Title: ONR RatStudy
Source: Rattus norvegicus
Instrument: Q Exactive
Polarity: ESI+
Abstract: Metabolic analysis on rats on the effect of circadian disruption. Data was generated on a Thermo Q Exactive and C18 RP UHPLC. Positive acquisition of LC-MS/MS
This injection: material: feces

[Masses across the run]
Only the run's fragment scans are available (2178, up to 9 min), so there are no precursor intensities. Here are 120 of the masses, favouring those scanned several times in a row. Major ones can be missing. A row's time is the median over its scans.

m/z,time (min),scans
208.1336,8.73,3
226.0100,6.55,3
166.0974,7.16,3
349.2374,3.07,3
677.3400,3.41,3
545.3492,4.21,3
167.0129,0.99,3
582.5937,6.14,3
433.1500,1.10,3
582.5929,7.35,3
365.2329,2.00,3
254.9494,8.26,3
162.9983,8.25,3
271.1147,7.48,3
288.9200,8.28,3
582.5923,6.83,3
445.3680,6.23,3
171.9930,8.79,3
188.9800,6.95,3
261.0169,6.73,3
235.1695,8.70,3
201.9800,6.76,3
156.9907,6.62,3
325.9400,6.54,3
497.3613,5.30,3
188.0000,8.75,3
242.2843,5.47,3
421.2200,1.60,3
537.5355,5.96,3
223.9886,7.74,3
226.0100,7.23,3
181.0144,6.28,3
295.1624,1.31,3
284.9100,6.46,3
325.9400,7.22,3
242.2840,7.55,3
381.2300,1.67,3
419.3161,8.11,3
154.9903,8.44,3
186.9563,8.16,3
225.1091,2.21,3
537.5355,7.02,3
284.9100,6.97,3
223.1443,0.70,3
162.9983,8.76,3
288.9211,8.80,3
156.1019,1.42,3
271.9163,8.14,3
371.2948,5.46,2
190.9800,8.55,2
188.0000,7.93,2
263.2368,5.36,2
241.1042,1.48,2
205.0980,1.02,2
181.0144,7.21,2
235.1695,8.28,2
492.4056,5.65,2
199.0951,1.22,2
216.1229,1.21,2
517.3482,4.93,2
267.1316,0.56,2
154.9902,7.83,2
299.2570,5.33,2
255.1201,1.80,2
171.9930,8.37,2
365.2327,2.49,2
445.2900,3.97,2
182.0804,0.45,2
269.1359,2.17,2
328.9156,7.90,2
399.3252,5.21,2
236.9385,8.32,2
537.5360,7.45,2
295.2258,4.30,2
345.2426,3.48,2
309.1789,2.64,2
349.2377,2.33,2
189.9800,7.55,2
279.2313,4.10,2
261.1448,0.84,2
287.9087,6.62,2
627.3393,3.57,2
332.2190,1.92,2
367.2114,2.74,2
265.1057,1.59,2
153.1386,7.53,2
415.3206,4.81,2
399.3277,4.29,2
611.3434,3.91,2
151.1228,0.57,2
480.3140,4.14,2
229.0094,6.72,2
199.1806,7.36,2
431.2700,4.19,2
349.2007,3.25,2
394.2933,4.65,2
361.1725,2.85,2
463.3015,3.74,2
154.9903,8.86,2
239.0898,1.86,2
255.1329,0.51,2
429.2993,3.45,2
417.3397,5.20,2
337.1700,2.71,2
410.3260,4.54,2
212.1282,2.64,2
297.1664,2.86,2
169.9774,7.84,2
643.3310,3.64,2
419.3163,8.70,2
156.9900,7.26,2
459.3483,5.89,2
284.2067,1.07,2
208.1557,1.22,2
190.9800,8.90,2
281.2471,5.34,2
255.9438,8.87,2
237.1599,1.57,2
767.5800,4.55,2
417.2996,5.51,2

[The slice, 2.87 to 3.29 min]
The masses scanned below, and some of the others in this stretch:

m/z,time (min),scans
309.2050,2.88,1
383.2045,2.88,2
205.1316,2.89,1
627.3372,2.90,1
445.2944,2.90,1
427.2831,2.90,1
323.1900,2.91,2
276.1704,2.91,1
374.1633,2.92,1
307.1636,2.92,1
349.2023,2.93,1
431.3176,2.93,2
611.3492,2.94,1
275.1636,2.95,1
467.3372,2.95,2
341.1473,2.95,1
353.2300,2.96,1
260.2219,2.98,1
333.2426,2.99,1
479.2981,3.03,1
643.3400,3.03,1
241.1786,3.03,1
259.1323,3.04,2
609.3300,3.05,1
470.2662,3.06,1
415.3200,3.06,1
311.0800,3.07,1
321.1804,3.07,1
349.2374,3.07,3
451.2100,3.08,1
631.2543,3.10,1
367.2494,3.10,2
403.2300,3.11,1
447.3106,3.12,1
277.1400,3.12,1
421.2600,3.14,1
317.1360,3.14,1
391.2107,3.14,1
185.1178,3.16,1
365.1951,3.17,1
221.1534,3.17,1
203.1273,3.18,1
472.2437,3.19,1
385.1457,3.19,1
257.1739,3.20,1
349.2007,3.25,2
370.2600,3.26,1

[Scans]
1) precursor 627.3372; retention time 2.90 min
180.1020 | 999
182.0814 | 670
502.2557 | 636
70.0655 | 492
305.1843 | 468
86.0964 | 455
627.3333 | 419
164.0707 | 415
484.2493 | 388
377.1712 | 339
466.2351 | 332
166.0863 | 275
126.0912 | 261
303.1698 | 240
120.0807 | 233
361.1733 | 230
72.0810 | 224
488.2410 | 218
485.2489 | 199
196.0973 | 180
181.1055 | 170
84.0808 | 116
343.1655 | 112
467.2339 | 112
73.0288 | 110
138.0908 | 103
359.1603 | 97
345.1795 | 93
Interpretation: C33H47N4O8+; most likely C33H46N4O8 as [M+H]+. No structure assigned. Confidence 0.93. Likely class: Tetrapyrroles and derivatives.
Fragment ions:
  627.3333: C33H47N4O8+ (precursor)
  485.2489: C26H35N3O6+•
  484.2493: C31H34NO4+
  467.2339: C30H31N2O3+
  377.1712: C19H25N2O6+
  359.1603: C19H23N2O5+
  345.1795: C19H25N2O4+
  343.1655: C19H23N2O4+
  305.1843: C17H25N2O3+
  303.1698: C17H23N2O3+
  196.0973: C10H14NO3+
  182.0814: C9H12NO3+
  180.1020: C10H14NO2+
  166.0863: C9H12NO2+
  164.0707: C9H10NO2+
  138.0908: C8H12NO+
  126.0912: C7H12NO+
  120.0807: C8H10N+
  86.0964: C5H12N+
  84.0808: C5H10N+
  73.0288: C3H5O2+
  72.0810: C4H10N+
  70.0655: C4H8N+

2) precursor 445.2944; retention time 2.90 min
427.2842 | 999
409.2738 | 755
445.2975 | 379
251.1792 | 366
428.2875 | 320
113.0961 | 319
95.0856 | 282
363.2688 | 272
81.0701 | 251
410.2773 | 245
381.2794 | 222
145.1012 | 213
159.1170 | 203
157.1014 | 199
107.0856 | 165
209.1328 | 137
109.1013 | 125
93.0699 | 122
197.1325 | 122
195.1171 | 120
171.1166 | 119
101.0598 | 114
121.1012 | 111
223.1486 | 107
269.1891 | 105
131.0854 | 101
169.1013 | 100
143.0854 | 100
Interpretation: Composition C27H41O5+; not identified further. Confidence 1.00.
Fragment ions:
  445.2975: C27H41O5+ (precursor)
  427.2842: C27H39O4+ loss of H2O
  409.2738: C27H37O3+ loss of 2 H2O
  381.2794: C26H37O2+ loss of CH2O2 + H2O
  363.2688: C26H35O+
  269.1891: C19H25O+ loss of C8H16O4
  251.1792: C19H23+ loss of C8H18O5
  223.1486: C17H19+
  209.1328: C16H17+
  197.1325: C15H17+
  195.1171: C15H15+
  171.1166: C13H15+
  169.1013: C13H13+
  159.1170: C12H15+
  157.1014: C12H13+
  145.1012: C11H13+
  143.0854: C11H11+
  131.0854: C10H11+
  113.0961: C7H13O+
  109.1013: C8H13+
  107.0856: C8H11+
  101.0598: C5H9O2+
  95.0856: C7H11+
  93.0699: C7H9+
  81.0701: C6H9+

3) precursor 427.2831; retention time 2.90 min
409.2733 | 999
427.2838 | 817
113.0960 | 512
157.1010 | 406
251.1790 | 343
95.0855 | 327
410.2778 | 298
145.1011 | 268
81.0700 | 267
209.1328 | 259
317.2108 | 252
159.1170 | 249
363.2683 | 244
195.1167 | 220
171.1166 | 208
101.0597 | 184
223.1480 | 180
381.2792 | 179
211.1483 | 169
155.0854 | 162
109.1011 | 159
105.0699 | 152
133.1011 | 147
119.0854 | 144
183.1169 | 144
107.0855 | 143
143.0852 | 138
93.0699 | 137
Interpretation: Composition C27H39O4+; not identified further. Confidence 1.00. Likely class: Steroids and steroid derivatives.
Fragment ions:
  427.2838: C27H39O4+ (precursor)
  409.2733: C27H37O3+ loss of H2O
  381.2792: C26H37O2+ loss of CH2O2
  363.2683: C26H35O+ loss of CH2O2 + H2O
  317.2108: C20H29O3+ loss of C7H10O
  251.1790: C19H23+ loss of C8H16O4
  223.1480: C17H19+
  211.1483: C16H19+
  209.1328: C16H17+
  195.1167: C15H15+
  183.1169: C14H15+
  171.1166: C13H15+
  159.1170: C12H15+
  157.1010: C12H13+
  155.0854: C12H11+
  145.1011: C11H13+
  143.0852: C11H11+
  133.1011: C10H13+
  119.0854: C9H11+
  113.0960: C7H13O+
  109.1011: C8H13+
  107.0855: C8H11+
  105.0699: C8H9+
  101.0597: C5H9O2+
  95.0855: C7H11+
  93.0699: C7H9+
  81.0700: C6H9+

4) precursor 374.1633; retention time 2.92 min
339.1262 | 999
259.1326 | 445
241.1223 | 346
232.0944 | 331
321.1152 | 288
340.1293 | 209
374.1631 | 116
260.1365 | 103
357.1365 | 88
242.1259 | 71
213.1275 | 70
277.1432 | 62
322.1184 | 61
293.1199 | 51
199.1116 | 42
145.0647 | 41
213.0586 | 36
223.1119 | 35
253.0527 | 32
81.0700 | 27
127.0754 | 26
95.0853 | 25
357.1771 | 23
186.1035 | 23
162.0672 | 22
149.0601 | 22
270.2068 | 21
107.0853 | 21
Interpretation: C17H28NO6S+; most likely C17H24O6S as [M+NH4]+. No structure assigned. Confidence 0.95.
Fragment ions:
  374.1631: C17H28NO6S+ (precursor)
  357.1365: C17H25O6S+ loss of NH3
  339.1262: C17H23O5S+ loss of H2O + NH3
  321.1152: C17H21O4S+ loss of 2 H2O + NH3
  293.1199: C16H21O3S+
  277.1432: C16H21O4+
  259.1326: C16H19O3+
  241.1223: C16H17O2+
  213.1275: C15H17O+
  199.1116: C14H15O+
  145.0647: C10H9O+

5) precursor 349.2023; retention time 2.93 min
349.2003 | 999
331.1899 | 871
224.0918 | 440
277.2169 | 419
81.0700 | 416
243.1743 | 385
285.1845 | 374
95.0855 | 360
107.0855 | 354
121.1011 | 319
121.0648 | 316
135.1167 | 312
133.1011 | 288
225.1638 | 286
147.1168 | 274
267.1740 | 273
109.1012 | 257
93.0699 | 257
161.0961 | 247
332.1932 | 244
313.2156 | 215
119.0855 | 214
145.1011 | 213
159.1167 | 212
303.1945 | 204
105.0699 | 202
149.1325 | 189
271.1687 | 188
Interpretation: C20H29O5+; most likely C20H28O5 as [M+H]+. No structure assigned. Confidence 0.87.
Fragment ions:
  349.2003: C20H29O5+ (precursor)
  331.1899: C20H27O4+ loss of H2O
  303.1945: C19H27O3+ loss of CH2O2
  285.1845: C19H25O2+ loss of CH2O2 + H2O
  277.2169: C18H29O2+ loss of C2O3
  271.1687: C18H23O2+ loss of C2H6O3
  267.1740: C19H23O+
  243.1743: C17H23O+ loss of C3H6O4
  225.1638: C17H21+ loss of C3H8O5
  161.0961: C11H13O+ loss of C9H16O4
  159.1167: C12H15+ loss of C8H14O5
  149.1325: C11H17+
  147.1168: C11H15+
  145.1011: C11H13+
  135.1167: C10H15+
  133.1011: C10H13+
  121.0648: C8H9O+
  119.0855: C9H11+
  109.1012: C8H13+
  107.0855: C8H11+
  105.0699: C8H9+
  95.0855: C7H11+
  93.0699: C7H9+
  81.0700: C6H9+

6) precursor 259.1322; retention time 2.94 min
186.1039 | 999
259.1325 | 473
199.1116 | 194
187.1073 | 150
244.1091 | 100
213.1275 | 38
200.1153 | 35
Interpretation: Composition C16H19O3+; not identified further. Confidence 0.99.
Fragment ions:
  259.1325: C16H19O3+ (precursor)
  244.1091: C15H16O3+•
  199.1116: C14H15O+ loss of C2H4O2
  186.1039: C13H14O+•

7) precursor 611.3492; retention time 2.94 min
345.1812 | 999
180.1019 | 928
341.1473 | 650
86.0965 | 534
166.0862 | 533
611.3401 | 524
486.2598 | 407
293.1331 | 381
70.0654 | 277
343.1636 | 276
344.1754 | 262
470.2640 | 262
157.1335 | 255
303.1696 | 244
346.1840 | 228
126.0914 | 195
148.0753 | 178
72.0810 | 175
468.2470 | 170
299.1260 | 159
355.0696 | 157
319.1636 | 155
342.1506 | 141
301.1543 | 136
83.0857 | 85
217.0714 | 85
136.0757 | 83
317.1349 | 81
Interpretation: Low-mass fragments fit 86.0965 C5H12N+, 83.0857 C6H11+, 72.0810 C4H10N+, 70.0654 C4H8N+. No confident formula. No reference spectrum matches.

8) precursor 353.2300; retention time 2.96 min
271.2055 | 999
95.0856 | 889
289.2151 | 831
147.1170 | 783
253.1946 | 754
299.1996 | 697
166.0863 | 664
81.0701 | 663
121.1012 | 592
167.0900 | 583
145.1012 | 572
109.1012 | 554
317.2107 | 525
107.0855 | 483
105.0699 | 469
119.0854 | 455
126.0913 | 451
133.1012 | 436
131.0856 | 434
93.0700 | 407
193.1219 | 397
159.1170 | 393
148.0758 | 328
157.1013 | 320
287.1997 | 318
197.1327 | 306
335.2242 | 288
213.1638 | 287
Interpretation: C20H33O5+; most likely C20H32O5 as [M+H]+. No structure assigned. Confidence 0.94.
Fragment ions:
  317.2107: C20H29O3+ loss of 2 H2O
  299.1996: C20H27O2+ loss of 3 H2O
  289.2151: C19H29O2+ loss of CH2O2 + H2O
  287.1997: C19H27O2+
  271.2055: C19H27O+
  253.1946: C19H25+
  193.1219: C12H17O2+ loss of C8H16O3
  159.1170: C12H15+ loss of C8H18O5
  157.1013: C12H13+
  147.1170: C11H15+
  145.1012: C11H13+
  133.1012: C10H13+
  131.0856: C10H11+
  119.0854: C9H11+
  109.1012: C8H13+
  107.0855: C8H11+
  105.0699: C8H9+
  95.0856: C7H11+
  93.0700: C7H9+
  81.0701: C6H9+

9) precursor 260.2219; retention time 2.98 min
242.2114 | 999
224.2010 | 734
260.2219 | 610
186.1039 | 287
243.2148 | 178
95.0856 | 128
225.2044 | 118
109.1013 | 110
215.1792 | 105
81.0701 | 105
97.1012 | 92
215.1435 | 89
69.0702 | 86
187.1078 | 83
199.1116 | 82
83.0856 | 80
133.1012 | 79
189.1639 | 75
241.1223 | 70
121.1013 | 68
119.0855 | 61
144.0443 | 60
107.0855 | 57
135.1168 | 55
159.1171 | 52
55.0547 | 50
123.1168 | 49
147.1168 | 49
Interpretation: C14H30NO3+; most likely C14H29NO3 as [M+H]+. No structure assigned. Confidence 0.96. Likely class: Fatty Acyls.
Fragment ions:
  260.2219: C14H30NO3+ (precursor)
  242.2114: C14H28NO2+ loss of H2O
  224.2010: C14H26NO+ loss of 2 H2O
  189.1639: C14H21+
  147.1168: C11H15+
  135.1168: C10H15+
  133.1012: C10H13+
  123.1168: C9H15+
  119.0855: C9H11+
  109.1013: C8H13+
  107.0855: C8H11+
  97.1012: C7H13+ loss of C7H17NO3
  95.0856: C7H11+
  83.0856: C6H11+ loss of C8H19NO3
  81.0701: C6H9+
  69.0702: C5H9+ loss of C9H21NO3
  55.0547: C4H7+

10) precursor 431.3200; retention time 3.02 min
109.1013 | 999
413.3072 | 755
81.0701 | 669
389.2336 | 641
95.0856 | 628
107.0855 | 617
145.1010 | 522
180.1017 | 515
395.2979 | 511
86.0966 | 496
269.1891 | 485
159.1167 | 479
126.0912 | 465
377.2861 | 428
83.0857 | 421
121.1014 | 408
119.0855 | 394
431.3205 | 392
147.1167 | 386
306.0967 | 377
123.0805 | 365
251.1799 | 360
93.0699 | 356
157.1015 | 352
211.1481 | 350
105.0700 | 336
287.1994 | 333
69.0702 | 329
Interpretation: Precursor loses 2 H2O to 395.2979. Low-mass fragments fit 159.1167 C12H15+, 157.1015 C12H13+, 147.1167 C11H15+, 145.1010 C11H13+, 119.0855 C9H11+, 109.1013 C8H13+, 107.0855 C8H11+, 105.0700 C8H9+, 95.0856 C7H11+, 93.0699 C7H9+, 86.0966 C5H12N+, 83.0857 C6H11+, 81.0701 C6H9+, 69.0702 C5H9+. No confident formula. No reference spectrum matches.

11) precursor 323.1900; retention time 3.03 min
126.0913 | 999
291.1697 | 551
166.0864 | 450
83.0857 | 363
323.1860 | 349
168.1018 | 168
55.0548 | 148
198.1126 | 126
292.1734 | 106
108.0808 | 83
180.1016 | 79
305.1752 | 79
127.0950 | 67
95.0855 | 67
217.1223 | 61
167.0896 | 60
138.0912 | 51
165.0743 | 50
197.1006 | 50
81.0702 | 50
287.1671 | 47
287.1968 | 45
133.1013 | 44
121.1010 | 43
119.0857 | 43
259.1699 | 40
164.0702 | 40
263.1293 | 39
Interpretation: Low-mass fragments fit 108.0808 C7H10N+, 95.0855 C7H11+, 83.0857 C6H11+, 81.0702 C6H9+, 55.0548 C4H7+. No confident formula. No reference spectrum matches.

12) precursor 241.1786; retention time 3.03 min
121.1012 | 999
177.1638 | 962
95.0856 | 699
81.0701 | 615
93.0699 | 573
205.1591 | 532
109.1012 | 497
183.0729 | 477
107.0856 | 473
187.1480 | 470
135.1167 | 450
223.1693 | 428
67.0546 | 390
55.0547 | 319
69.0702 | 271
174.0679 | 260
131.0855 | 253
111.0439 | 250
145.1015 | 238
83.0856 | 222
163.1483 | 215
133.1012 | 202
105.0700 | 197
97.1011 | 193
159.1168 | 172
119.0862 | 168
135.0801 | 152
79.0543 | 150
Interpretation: Composition C14H25O3+; not identified further. Confidence 0.99.
Fragment ions:
  223.1693: C14H23O2+ loss of H2O
  205.1591: C14H21O+ loss of 2 H2O
  187.1480: C14H19+ loss of 3 H2O
  177.1638: C13H21+ loss of CH2O2 + H2O
  163.1483: C12H19+ loss of C2H6O3
  159.1168: C12H15+
  145.1015: C11H13+
  135.1167: C10H15+ loss of C4H10O3
  131.0855: C10H11+
  119.0862: C9H11+
  111.0439: C6H7O2+ loss of C8H18O
  109.1012: C8H13+ loss of C6H12O3
  107.0856: C8H11+ loss of C6H14O3
  105.0700: C8H9+
  97.1011: C7H13+ loss of C7H12O3
  95.0856: C7H11+ loss of C7H14O3
  93.0699: C7H9+ loss of C7H16O3
  83.0856: C6H11+ loss of C8H14O3
  81.0701: C6H9+ loss of C8H16O3
  79.0543: C6H7+ loss of C8H18O3
  69.0702: C5H9+ loss of C9H16O3
  67.0546: C5H7+ loss of C9H18O3
  55.0547: C4H7+ loss of C10H18O3

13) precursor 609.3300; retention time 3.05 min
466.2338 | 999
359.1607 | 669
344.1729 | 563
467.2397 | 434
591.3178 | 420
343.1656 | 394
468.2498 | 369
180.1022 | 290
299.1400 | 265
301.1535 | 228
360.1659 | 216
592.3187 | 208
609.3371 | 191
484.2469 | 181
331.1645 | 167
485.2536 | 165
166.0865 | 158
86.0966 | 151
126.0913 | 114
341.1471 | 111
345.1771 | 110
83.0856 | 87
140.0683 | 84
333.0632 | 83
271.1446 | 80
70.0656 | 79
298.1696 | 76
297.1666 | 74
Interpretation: C33H45N4O7+; most likely C33H44N4O7 as [M+H]+. No structure assigned. Confidence 0.93. Likely class: Tetrapyrroles and derivatives.
Fragment ions:
  591.3178: C33H43N4O6+ loss of H2O
  485.2536: C28H37O7+ loss of C5H8N4
  468.2498: C26H34N3O5+ loss of C7H11NO2
  466.2338: C26H32N3O5+ loss of C7H13NO2
  359.1607: C19H23N2O5+
  344.1729: C19H24N2O4+•
  343.1656: C19H23N2O4+
  331.1645: C18H23N2O4+
  301.1535: C17H21N2O3+
  299.1400: C17H19N2O3+
  297.1666: C11H25N2O7+
  271.1446: C16H19N2O2+
  180.1022: C10H14NO2+
  166.0865: C9H12NO2+
  126.0913: C7H12NO+
  86.0966: C5H12N+
  83.0856: C6H11+
  70.0656: C4H8N+

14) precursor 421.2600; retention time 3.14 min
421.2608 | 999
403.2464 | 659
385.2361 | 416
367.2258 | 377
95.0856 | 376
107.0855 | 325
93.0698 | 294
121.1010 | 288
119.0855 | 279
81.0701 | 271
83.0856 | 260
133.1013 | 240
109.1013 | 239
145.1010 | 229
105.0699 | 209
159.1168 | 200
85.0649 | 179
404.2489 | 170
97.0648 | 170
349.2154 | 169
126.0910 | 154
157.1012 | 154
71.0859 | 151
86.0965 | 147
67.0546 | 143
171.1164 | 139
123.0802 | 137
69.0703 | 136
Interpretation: Low-mass fragments fit 171.1164 C13H15+, 159.1168 C12H15+, 157.1012 C12H13+, 145.1010 C11H13+, 133.1013 C10H13+, 119.0855 C9H11+, 109.1013 C8H13+, 107.0855 C8H11+, 105.0699 C8H9+, 95.0856 C7H11+, 93.0698 C7H9+, 86.0965 C5H12N+, 83.0856 C6H11+, 81.0701 C6H9+, 71.0859 C5H11+, 69.0703 C5H9+, 67.0546 C5H7+. No confident formula. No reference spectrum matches.

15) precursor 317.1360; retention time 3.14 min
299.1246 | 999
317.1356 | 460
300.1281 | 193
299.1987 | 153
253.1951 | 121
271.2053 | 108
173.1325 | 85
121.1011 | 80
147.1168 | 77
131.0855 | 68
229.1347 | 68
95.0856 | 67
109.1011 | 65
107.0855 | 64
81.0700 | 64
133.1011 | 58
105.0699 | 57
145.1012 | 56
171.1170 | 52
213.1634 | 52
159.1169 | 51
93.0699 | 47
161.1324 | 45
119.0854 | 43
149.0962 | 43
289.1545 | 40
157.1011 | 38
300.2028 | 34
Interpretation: C16H22NaO5+; most likely C16H22O5 as [M+Na]+. No structure assigned. Confidence 0.75.
Fragment ions:
  317.1356: C16H22NaO5+ (precursor)
  299.1246: C16H20NaO4+ loss of H2O
  173.1325: C13H17+ loss of C3H5NaO5
  171.1170: C13H15+ loss of C3H7NaO5
  161.1324: C12H17+ loss of C4H5NaO5
  159.1169: C12H15+ loss of C4H7NaO5
  149.0962: C10H13O+ loss of C6H9NaO4
  147.1168: C11H15+ loss of C5H7NaO5
  145.1012: C11H13+ loss of C5H9NaO5
  133.1011: C10H13+ loss of C6H9NaO5
  131.0855: C10H11+ loss of C6H11NaO5
  119.0854: C9H11+ loss of C7H11NaO5
  109.1011: C8H13+
  107.0855: C8H11+
  105.0699: C8H9+
  95.0856: C7H11+
  93.0699: C7H9+
  81.0700: C6H9+

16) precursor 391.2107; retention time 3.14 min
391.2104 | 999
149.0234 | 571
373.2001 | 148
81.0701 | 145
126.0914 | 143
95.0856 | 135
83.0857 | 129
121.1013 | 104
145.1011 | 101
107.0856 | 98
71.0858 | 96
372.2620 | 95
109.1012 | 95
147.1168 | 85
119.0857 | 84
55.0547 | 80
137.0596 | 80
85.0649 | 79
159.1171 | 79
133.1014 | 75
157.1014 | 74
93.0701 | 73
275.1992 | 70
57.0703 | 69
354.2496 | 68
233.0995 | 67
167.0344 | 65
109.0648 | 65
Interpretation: Best ion formula, uncertain: C22H31O6+. Confidence 0.89.
Fragment ions:
  391.2104: C22H31O6+ (precursor)
  373.2001: C22H29O5+ loss of H2O
  275.1992: C18H27O2+ loss of C4H4O4
  167.0344: C8H7O4+
  159.1171: C12H15+
  157.1014: C12H13+
  149.0234: C8H5O3+
  147.1168: C11H15+
  145.1011: C11H13+
  137.0596: C8H9O2+
  133.1014: C10H13+
  119.0857: C9H11+
  109.1012: C8H13+
  109.0648: C7H9O+
  107.0856: C8H11+
  95.0856: C7H11+
  93.0701: C7H9+
  85.0649: C5H9O+
  83.0857: C6H11+
  81.0701: C6H9+
  71.0858: C5H11+
  57.0703: C4H9+
  55.0547: C4H7+

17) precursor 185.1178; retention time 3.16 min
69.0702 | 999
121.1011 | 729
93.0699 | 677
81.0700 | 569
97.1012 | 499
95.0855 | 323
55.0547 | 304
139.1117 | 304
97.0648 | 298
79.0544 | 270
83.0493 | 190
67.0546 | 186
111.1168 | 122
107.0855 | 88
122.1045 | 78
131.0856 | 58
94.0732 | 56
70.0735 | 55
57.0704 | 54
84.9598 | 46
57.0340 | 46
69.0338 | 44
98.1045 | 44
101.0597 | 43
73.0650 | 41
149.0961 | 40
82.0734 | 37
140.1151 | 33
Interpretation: C10H17O3+; most likely C10H16O3 as [M+H]+. No structure assigned. Confidence 0.80.
Chance of each structure:
  Sebacic acid, O=C(O)CCCCCCCCC(=O)O as [M+H-H2O]+: 0.18
  oxacycloundecane-2,11-dione, O=C1CCCCCCCCC(=O)O1 as [M+H]+: 0.03
  other: 0.79
Fragment ions:
  149.0961: C10H13O+ loss of 2 H2O
  139.1117: C9H15O+ loss of CH2O2
  131.0856: C10H11+ loss of 3 H2O
  111.1168: C8H15+ loss of C2H2O3
  107.0855: C8H11+ loss of C2H6O3
  101.0597: C5H9O2+ loss of C5H8O
  97.1012: C7H13+ loss of C3H4O3
  97.0648: C6H9O+ loss of C4H8O2
  95.0855: C7H11+ loss of C3H6O3
  93.0699: C7H9+ loss of C3H8O3
  83.0493: C5H7O+ loss of C5H10O2
  81.0700: C6H9+ loss of C4H8O3
  79.0544: C6H7+ loss of C4H10O3
  73.0650: C4H9O+ loss of C6H8O2
  69.0702: C5H9+ loss of C5H8O3
  69.0338: C4H5O+ loss of C6H12O2
  67.0546: C5H7+ loss of C5H10O3
  57.0704: C4H9+ loss of C6H8O3
  57.0340: C3H5O+ loss of C7H12O2
  55.0547: C4H7+ loss of C6H10O3

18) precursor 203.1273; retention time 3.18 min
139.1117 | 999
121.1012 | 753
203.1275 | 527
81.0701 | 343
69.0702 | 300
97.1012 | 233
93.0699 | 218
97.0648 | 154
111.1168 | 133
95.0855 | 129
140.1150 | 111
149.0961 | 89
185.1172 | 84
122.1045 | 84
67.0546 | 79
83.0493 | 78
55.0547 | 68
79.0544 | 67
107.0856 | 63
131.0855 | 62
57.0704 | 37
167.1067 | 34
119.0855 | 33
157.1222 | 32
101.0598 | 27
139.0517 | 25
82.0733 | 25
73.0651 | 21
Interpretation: Level 2: Sebacic acid | C10H18O4 | [M+H]+ | O=C(O)CCCCCCCCC(=O)O Shorthand FA 10:1;O2.
Fragment ions:
  203.1275: C10H19O4+ (precursor)
  149.0961: C10H13O+ loss of 3 H2O
  139.1117: C9H15O+ loss of CH2O2 + H2O
  131.0855: C10H11+
  111.1168: C8H15+ loss of C2H4O4
  107.0856: C8H11+
  97.1012: C7H13+ loss of C3H6O4
  97.0648: C6H9O+ loss of C4H10O3
  95.0855: C7H11+ loss of C3H8O4
  93.0699: C7H9+
  83.0493: C5H7O+ loss of C5H12O3
  81.0701: C6H9+ loss of C4H10O4
  79.0544: C6H7+
  69.0702: C5H9+ loss of C5H10O4
  67.0546: C5H7+ loss of C5H12O4
  55.0547: C4H7+ loss of C6H12O4

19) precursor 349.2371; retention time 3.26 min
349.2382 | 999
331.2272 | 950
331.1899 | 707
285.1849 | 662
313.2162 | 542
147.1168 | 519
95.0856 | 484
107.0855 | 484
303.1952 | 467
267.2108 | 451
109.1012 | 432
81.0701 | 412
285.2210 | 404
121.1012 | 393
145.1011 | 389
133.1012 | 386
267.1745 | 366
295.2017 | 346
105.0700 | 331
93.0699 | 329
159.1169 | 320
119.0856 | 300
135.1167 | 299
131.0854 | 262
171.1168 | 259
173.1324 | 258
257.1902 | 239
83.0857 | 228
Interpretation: [M+H]+ of C21H32O4; a weak lead is Alfadolone, CC12CC(=O)C3C(CCC4CC(O)CCC43C)C1CCC2C(=O)CO or something close to it. Confidence 0.64. Likely class: Steroids and steroid derivatives.
Chance of each structure:
  Alfadolone, CC12CC(=O)C3C(CCC4CC(O)CCC43C)C1CCC2C(=O)CO as [M+H]+: 0.46
  CC(=O)C1CCC2C3CCC4CC(O)C(O)CC4(C)C3C(=O)CC12C as [M+H]+: 0.07
  CC(=O)C1(O)CCC2C3CCC4CC(O)CCC4(C)C3C(=O)CC21C as [M+H]+: 0.06
  CC12CCC(O)CC1CCC1C2C(O)CC2(C)C1CCC2(O)C(=O)CO as [M+H-H2O]+: 0.06
  other: 0.35
Fragment ions:
  349.2382: C21H33O4+ (precursor)
  331.2272: C21H31O3+ loss of H2O
  313.2162: C21H29O2+ loss of 2 H2O
  303.1952: C19H27O3+ loss of C2H6O
  285.2210: C20H29O+ loss of CH2O2 + H2O
  285.1849: C19H25O2+
  267.2108: C20H27+
  267.1745: C19H23O+
  257.1902: C18H25O+ loss of C3H8O3
  173.1324: C13H17+ loss of C8H16O4
  171.1168: C13H15+ loss of C8H18O4
  159.1169: C12H15+ loss of C9H18O4
  147.1168: C11H15+
  145.1011: C11H13+
  135.1167: C10H15+
  133.1012: C10H13+
  131.0854: C10H11+
  119.0856: C9H11+
  109.1012: C8H13+
  107.0855: C8H11+
  105.0700: C8H9+
  95.0856: C7H11+
  93.0699: C7H9+
  83.0857: C6H11+
  81.0701: C6H9+

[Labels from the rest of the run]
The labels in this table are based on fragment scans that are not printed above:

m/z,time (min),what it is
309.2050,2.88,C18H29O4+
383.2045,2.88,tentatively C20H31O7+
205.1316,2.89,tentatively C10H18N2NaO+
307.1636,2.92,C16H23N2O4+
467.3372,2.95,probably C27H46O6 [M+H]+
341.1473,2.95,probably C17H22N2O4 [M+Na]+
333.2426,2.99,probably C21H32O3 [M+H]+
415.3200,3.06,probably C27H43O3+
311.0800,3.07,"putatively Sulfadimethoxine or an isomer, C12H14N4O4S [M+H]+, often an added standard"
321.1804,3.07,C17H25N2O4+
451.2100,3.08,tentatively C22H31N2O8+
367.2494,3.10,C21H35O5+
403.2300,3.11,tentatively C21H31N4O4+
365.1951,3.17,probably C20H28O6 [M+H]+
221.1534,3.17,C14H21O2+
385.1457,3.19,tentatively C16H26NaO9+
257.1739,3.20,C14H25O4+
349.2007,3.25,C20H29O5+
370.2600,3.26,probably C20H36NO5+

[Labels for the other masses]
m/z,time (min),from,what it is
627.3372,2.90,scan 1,probably C33H46N4O8 [M+H]+
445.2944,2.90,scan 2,C27H41O5+
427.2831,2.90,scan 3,C27H39O4+
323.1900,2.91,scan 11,unknown
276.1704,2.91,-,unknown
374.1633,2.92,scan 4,probably C17H24O6S [M+NH4]+
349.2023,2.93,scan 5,probably C20H28O5 [M+H]+
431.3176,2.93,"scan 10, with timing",probably [M+H-2H2O]+ of the molecule that gives 467.3372 (C27H46O6)
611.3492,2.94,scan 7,unknown
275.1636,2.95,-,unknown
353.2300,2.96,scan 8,probably C20H32O5 [M+H]+
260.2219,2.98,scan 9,probably C14H29NO3 [M+H]+
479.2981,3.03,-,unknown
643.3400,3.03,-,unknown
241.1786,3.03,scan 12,C14H25O3+
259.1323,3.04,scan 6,C16H19O3+
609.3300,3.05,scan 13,probably C33H44N4O7 [M+H]+
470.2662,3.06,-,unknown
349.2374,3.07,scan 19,"tentatively Alfadolone or an isomer, C21H32O4 [M+H]+"
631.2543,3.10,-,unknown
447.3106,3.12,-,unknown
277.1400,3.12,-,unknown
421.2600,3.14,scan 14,unknown
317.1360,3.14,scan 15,probably C16H22O5 [M+Na]+
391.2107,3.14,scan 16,tentatively C22H31O6+
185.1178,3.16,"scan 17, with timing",probably [M+H-H2O]+ of the molecule that gives 203.1273 (putatively Sebacic acid)
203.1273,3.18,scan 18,"putatively Sebacic acid, C10H18O4 [M+H]+"
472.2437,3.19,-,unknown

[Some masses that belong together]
- At 2.95 min, 2 masses probably come from one molecule, C27H46O6: 467.3372 [M+H]+ and 431.3176 [M+H-2H2O]+.
- At 3.18 min, 2 masses probably come from one molecule, putatively Sebacic acid (C10H18O4): 203.1273 [M+H]+ and 185.1178 [M+H-H2O]+.